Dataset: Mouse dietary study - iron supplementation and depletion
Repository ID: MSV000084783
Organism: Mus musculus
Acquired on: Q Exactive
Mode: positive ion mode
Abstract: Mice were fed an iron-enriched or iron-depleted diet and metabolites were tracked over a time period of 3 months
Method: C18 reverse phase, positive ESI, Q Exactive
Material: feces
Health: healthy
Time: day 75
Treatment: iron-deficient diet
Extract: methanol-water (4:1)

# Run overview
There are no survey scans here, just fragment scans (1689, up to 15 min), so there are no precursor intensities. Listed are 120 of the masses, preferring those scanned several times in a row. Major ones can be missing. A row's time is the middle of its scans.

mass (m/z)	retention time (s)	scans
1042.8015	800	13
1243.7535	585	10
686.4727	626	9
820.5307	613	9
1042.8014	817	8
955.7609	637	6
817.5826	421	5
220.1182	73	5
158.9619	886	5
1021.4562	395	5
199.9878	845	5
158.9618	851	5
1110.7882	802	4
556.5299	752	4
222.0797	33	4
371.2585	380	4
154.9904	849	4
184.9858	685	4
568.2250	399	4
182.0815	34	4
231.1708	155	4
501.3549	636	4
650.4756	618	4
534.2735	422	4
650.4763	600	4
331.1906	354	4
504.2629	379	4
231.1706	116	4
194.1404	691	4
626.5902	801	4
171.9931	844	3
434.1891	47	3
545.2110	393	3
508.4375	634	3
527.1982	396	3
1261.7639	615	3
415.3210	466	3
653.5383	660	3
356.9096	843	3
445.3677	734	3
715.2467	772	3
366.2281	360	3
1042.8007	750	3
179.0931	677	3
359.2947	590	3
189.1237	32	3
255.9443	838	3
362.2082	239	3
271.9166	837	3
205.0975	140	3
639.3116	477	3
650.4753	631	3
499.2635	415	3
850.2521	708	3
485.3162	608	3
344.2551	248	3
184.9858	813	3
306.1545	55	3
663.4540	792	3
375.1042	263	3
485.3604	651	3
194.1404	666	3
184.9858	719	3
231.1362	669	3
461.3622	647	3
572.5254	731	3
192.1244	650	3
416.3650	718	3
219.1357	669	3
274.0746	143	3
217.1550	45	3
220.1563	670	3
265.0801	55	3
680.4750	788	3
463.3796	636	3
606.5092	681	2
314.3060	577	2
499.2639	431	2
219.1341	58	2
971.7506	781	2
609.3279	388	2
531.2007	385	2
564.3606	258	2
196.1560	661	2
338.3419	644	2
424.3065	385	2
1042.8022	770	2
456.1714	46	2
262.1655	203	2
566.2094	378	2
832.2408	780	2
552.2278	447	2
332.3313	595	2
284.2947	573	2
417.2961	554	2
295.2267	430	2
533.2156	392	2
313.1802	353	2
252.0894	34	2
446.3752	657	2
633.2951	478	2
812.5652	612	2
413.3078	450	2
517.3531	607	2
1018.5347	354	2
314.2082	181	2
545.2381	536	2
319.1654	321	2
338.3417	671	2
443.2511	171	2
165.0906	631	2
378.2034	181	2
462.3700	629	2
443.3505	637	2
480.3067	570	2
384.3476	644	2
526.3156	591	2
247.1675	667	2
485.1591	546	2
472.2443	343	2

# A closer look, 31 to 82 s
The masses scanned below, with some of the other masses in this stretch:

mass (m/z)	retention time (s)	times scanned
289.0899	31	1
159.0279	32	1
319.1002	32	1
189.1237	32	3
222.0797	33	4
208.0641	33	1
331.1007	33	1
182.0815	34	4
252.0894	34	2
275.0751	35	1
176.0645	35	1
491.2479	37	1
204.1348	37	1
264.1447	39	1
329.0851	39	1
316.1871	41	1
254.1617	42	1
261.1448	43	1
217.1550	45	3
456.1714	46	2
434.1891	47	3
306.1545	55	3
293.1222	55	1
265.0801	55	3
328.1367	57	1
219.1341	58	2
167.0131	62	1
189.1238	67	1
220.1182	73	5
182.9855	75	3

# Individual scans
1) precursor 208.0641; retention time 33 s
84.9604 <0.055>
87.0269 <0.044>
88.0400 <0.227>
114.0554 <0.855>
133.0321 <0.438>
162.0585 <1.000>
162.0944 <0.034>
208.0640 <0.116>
[M+H]+ of C7H13NO4S; best candidate, uncertain: 2-(carboxymethylamino)-4-methylsulfanylbutanoic acid, CSCCC(NCC(=O)O)C(=O)O. Likely class: Carboxylic acids and derivatives.
Annotated peaks:
87.0269 = C4H7S+
88.0400 = C3H6NO2+
114.0554 = C5H8NO2+ (C2H6O2S lost)
133.0321 = C5H9O2S+ (C2H5NO2 lost)
162.0585 = C6H12NO2S+ (CH2O2 lost)
208.0640 = C7H14NO4S+ precursor
Candidates for C7H13NO4S [M+H]+, with the chance of each:
2-(carboxymethylamino)-4-methylsulfanylbutanoic acid, CSCCC(NCC(=O)O)C(=O)O 0.61
none of these 0.39

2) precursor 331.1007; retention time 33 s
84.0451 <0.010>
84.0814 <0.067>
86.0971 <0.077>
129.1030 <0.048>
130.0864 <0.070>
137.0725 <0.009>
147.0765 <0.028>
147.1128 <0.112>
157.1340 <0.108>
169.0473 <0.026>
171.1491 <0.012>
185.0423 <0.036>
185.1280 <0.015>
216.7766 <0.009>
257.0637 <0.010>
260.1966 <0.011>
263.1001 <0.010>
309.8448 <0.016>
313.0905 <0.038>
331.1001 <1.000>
Mass differences fit H2O to 313.0905, C6H10O4 to 185.0423, C6H10O5 to 169.0473. By mass alone: 147.1128 C6H15N2O2+, 147.0765 C5H11N2O3+, 130.0864 C6H12NO2+, 129.1030 C6H13N2O+, 86.0971 C5H12N+, 84.0814 C5H10N+, 84.0451 C4H6NO+. Possible markers: 86.0971 (leucine or isoleucine immonium), 84.0814 (lysine or pipecolate immonium).

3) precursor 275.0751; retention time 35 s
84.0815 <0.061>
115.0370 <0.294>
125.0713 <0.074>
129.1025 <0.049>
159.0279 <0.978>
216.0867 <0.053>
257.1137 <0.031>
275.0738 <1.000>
Candidate ion formulas, none certain: C10H12N4NaO4+ 0.08. By mass alone: 125.0713 C6H9N2O+, 84.0815 C5H10N+.

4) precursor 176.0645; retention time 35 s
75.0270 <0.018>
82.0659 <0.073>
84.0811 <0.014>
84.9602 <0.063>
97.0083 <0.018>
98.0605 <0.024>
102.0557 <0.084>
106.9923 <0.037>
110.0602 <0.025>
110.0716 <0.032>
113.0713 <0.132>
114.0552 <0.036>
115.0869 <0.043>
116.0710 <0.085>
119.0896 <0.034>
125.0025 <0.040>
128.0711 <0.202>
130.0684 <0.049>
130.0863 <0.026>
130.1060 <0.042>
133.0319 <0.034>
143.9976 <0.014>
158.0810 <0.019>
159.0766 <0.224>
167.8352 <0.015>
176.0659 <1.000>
No confident match or formula.

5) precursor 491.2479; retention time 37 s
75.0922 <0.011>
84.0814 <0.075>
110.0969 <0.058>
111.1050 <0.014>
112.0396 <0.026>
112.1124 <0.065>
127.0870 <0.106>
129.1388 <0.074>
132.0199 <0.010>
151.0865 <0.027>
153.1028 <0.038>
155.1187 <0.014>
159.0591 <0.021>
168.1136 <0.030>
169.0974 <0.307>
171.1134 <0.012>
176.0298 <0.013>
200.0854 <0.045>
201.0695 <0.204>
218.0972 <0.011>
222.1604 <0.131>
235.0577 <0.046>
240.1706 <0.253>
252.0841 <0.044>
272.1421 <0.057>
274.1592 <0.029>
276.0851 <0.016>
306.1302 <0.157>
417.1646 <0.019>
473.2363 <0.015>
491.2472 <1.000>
By mass alone: 168.1136 C8H14N3O+, 153.1028 C8H13N2O+, 129.1388 C7H17N2+, 127.0870 C6H11N2O+, 112.1124 C7H14N+, 112.0396 C5H6NO2+, 110.0969 C7H12N+, 84.0814 C5H10N+. Possible markers: 84.0814 (lysine or pipecolate immonium).

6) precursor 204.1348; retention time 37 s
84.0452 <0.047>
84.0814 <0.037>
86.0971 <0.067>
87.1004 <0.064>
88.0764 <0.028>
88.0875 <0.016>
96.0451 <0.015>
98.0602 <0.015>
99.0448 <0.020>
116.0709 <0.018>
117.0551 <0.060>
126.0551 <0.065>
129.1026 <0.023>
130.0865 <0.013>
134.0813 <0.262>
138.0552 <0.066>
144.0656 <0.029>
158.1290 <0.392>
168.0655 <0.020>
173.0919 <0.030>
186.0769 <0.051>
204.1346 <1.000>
Ion C8H18N3O3+, likely [M+H]+ of C8H17N3O3; structure open.
Annotated peaks:
84.0452 = C4H6NO+
84.0814 = C5H10N+
86.0971 = C5H12N+
88.0764 = C4H10NO+
99.0448 = C5H7O2+
116.0709 = C5H10NO2+ (C3H8N2O lost)
117.0551 = C5H9O3+ (C3H9N3 lost)
126.0551 = C6H8NO2+
129.1026 = C6H13N2O+ (C2H5NO2 lost)
134.0813 = C5H12NO3+ (C3H6N2 lost)
144.0656 = C6H10NO3+ (C2H8N2 lost)
158.1290 = C7H16N3O+ (CH2O2 lost)
173.0919 = C7H13N2O3+ (CH5N lost)
204.1346 = C8H18N3O3+ precursor

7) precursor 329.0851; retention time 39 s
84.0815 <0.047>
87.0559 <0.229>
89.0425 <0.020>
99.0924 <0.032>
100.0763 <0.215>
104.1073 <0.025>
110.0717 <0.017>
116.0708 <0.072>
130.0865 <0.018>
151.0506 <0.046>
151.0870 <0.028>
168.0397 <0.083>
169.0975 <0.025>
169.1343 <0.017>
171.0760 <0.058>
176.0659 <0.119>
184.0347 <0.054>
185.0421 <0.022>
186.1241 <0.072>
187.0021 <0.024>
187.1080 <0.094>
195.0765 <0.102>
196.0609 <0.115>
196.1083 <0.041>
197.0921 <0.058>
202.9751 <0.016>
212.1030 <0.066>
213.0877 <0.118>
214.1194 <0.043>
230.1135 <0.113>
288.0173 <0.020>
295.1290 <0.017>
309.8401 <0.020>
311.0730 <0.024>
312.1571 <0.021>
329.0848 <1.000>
By mass alone: 151.0870 C8H11N2O+, 116.0708 C5H10NO2+, 110.0717 C5H8N3+, 104.1073 C5H14NO+, 100.0763 C5H10NO+, 99.0924 C5H11N2+, 87.0559 C3H7N2O+, 84.0815 C5H10N+. Possible markers: 84.0815 (lysine or pipecolate immonium).

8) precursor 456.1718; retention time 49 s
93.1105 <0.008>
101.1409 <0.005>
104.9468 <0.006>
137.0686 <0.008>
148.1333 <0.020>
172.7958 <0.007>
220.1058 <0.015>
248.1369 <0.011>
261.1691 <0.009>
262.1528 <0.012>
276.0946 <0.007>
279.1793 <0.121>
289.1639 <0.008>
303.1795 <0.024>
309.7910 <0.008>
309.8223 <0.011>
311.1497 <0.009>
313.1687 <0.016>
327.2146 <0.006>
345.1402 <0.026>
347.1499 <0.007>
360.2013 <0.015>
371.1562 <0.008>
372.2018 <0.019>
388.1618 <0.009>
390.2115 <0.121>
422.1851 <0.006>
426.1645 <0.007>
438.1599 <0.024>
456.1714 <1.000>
Ion C17H31N5NaO4S2+, likely [M+Na]+ of C17H31N5O4S2; structure open. This ion alone may not settle the call.
Annotated peaks:
104.9468 = C2HOS2+
137.0686 = C5H10N2NaO+
148.1333 = C7H18NO2+
220.1058 = C9H15N3NaO2+
261.1691 = C12H22N4NaO+
279.1793 = C12H24N4NaO2+
289.1639 = C13H22N4NaO2+
303.1795 = C14H24N4NaO2+
313.1687 = C12H26N4NaO2S+
345.1402 = C12H26N4NaO2S2+
360.2013 = C16H27N5NaO3+ (CH4OS2 lost)
371.1562 = C14H28N4NaO2S2+ (C3H3NO2 lost)
390.2115 = C17H29N5NaO4+ (H2S2 lost)
422.1851 = C17H29N5NaO4S+ (H2S lost)
438.1599 = C17H29N5NaO3S2+ (H2O lost)
456.1714 = C17H31N5NaO4S2+ precursor

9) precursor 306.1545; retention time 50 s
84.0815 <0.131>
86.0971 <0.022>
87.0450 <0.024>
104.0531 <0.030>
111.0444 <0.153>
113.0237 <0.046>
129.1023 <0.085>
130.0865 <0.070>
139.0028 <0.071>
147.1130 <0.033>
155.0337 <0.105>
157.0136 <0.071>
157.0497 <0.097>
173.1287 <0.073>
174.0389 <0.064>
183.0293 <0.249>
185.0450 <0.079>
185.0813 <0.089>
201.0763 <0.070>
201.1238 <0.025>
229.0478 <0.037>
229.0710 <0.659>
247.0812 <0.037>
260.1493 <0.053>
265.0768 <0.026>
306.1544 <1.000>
Ion formula probably C13H24NO7+.
Annotated peaks:
84.0815 = C5H10N+
111.0444 = C6H7O2+
113.0237 = C5H5O3+
130.0865 = C6H12NO2+
155.0337 = C7H7O4+
157.0136 = C6H5O5+
157.0497 = C7H9O4+
185.0813 = C9H13O4+
201.0763 = C9H13O5+
229.0710 = C10H13O6+
247.0812 = C10H15O7+ (C3H9N lost)
260.1493 = C12H22NO5+ (CH2O2 lost)
306.1544 = C13H24NO7+ precursor

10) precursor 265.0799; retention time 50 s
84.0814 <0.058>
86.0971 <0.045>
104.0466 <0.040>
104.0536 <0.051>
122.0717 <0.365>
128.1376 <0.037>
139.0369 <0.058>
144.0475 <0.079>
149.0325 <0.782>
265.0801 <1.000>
[M+Na]+ of C10H14N2O5, probably Thymidine, Cc1cn(C2CC(O)C(CO)O2)c(=O)[nH]c1=O. Likely class: Pyrimidine nucleosides.
Annotated peaks:
84.0814 = C5H10N+
86.0971 = C5H12N+
104.0466 = C5H7NNa+
139.0369 = C5H8NaO3+
149.0325 = C5H6N2NaO2+
265.0801 = C10H14N2NaO5+ precursor
Candidates for C10H14N2O5 [M+Na]+, with the chance of each:
Thymidine, Cc1cn(C2CC(O)C(CO)O2)c(=O)[nH]c1=O 0.75
none of these 0.25

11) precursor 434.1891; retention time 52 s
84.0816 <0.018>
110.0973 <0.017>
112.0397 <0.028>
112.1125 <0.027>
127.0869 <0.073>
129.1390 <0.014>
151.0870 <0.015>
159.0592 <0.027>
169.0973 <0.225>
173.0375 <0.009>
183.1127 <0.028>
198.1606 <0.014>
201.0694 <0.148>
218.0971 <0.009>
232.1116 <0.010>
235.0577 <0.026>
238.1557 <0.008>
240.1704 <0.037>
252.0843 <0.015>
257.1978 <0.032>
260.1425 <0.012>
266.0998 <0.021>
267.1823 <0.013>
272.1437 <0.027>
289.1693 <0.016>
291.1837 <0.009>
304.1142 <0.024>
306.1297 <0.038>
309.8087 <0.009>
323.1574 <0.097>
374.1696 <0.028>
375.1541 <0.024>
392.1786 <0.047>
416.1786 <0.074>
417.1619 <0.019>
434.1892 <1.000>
Appears at about the same time as scan 8, and the two masses fit one molecule, C17H31N5O4S2, as [M+Na]+ there and [M+H]+ here. That would make the ion C17H32N5O4S2+.
Annotated peaks:
84.0816 = C5H10N+
110.0973 = C7H12N+
112.0397 = C5H6NO2+
112.1125 = C7H14N+
127.0869 = C6H11N2O+
129.1390 = C7H17N2+
151.0870 = C8H11N2O+
159.0592 = C6H11N2OS+
169.0973 = C8H13N2O2+
183.1127 = C9H15N2O2+
198.1606 = C10H20N3O+
201.0694 = C8H13N2O2S+
232.1116 = C9H18N3O2S+
240.1704 = C12H22N3O2+
257.1978 = C12H25N4O2+
260.1425 = C11H22N3O2S+
266.0998 = C9H20N3O2S2+
267.1823 = C13H23N4O2+
272.1437 = C12H22N3O2S+
289.1693 = C12H25N4O2S+
323.1574 = C12H27N4O2S2+
374.1696 = C15H28N5O2S2+ (C2H4O2 lost)
392.1786 = C15H30N5O3S2+ (C2H2O lost)
416.1786 = C17H30N5O3S2+ (H2O lost)
417.1619 = C17H29N4O4S2+ (NH3 lost)
434.1892 = C17H32N5O4S2+ precursor

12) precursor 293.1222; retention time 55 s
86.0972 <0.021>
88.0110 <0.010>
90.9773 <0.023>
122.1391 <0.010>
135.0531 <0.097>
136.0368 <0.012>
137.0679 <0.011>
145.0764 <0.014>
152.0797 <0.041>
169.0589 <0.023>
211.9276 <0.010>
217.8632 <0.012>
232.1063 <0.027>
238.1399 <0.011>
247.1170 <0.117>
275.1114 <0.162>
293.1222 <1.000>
Ion C11H18N4NaO4+, likely [M+Na]+ of C11H18N4O4; structure open. Likely class: Carboxylic acids and derivatives. A better scan would help confirm this.
Annotated peaks:
86.0972 = C5H12N+
135.0531 = C5H8N2NaO+
136.0368 = C5H7NNaO2+
145.0764 = C9H9N2+
152.0797 = C5H11N3NaO+
169.0589 = C5H10N2NaO3+
232.1063 = C10H15N3NaO2+ (CH3NO2 lost)
247.1170 = C10H16N4NaO2+ (CH2O2 lost)
275.1114 = C11H16N4NaO3+ (H2O lost)
293.1222 = C11H18N4NaO4+ precursor

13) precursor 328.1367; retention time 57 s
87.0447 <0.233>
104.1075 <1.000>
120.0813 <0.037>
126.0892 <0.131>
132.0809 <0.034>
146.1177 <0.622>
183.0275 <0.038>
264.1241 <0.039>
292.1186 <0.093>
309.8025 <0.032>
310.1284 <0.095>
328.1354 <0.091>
Ion formula probably C13H23NNaO7+. This ion alone may not settle the call.
Annotated peaks:
87.0447 = C4H7O2+
104.1075 = C5H14NO+
126.0892 = C5H13NNaO+
146.1177 = C7H16NO2+
328.1354 = C13H23NNaO7+ precursor

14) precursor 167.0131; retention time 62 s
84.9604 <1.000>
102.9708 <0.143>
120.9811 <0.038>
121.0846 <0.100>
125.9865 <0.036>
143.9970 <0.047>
Reads as inorganic or metal-containing ion.

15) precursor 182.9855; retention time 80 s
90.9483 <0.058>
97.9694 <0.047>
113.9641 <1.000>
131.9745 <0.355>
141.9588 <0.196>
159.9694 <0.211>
Reads as inorganic or metal-containing ion.

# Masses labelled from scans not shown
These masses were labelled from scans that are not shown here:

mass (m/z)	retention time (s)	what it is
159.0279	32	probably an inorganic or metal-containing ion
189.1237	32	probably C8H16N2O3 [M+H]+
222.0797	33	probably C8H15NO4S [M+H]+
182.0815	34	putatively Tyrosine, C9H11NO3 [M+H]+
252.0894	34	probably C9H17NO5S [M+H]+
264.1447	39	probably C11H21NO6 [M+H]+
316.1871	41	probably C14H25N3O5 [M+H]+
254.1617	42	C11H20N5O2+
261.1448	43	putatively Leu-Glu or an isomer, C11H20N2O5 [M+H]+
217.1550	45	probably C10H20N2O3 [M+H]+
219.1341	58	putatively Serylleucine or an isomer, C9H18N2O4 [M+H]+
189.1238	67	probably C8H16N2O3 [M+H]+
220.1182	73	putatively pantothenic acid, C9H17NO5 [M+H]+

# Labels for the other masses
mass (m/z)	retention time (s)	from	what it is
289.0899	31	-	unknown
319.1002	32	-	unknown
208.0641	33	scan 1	tentatively 2-(carboxymethylamino)-4-methylsulfanylbutanoic acid, C7H13NO4S [M+H]+
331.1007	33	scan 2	unknown
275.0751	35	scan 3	unknown
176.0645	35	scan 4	unknown
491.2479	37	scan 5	unknown
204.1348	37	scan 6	probably C8H17N3O3 [M+H]+
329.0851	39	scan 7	unknown
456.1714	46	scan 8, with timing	probably [M+Na]+ of the molecule that gives 434.1891 (C17H31N5O4S2)
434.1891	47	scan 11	probably C17H31N5O4S2 [M+H]+
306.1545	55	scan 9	tentatively C13H24NO7+
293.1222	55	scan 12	probably C11H18N4O4 [M+Na]+
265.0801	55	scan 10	likely Thymidine, C10H14N2O5 [M+Na]+
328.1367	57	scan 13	tentatively C13H23NNaO7+
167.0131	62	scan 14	probably an inorganic or metal-containing ion
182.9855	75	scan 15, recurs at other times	probably an inorganic or metal-containing ion (perhaps background, or a peak's tail)

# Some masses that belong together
- At 47 s, 2 masses probably come from one molecule, C17H31N5O4S2: 434.1891 [M+H]+ and 456.1714 [M+Na]+.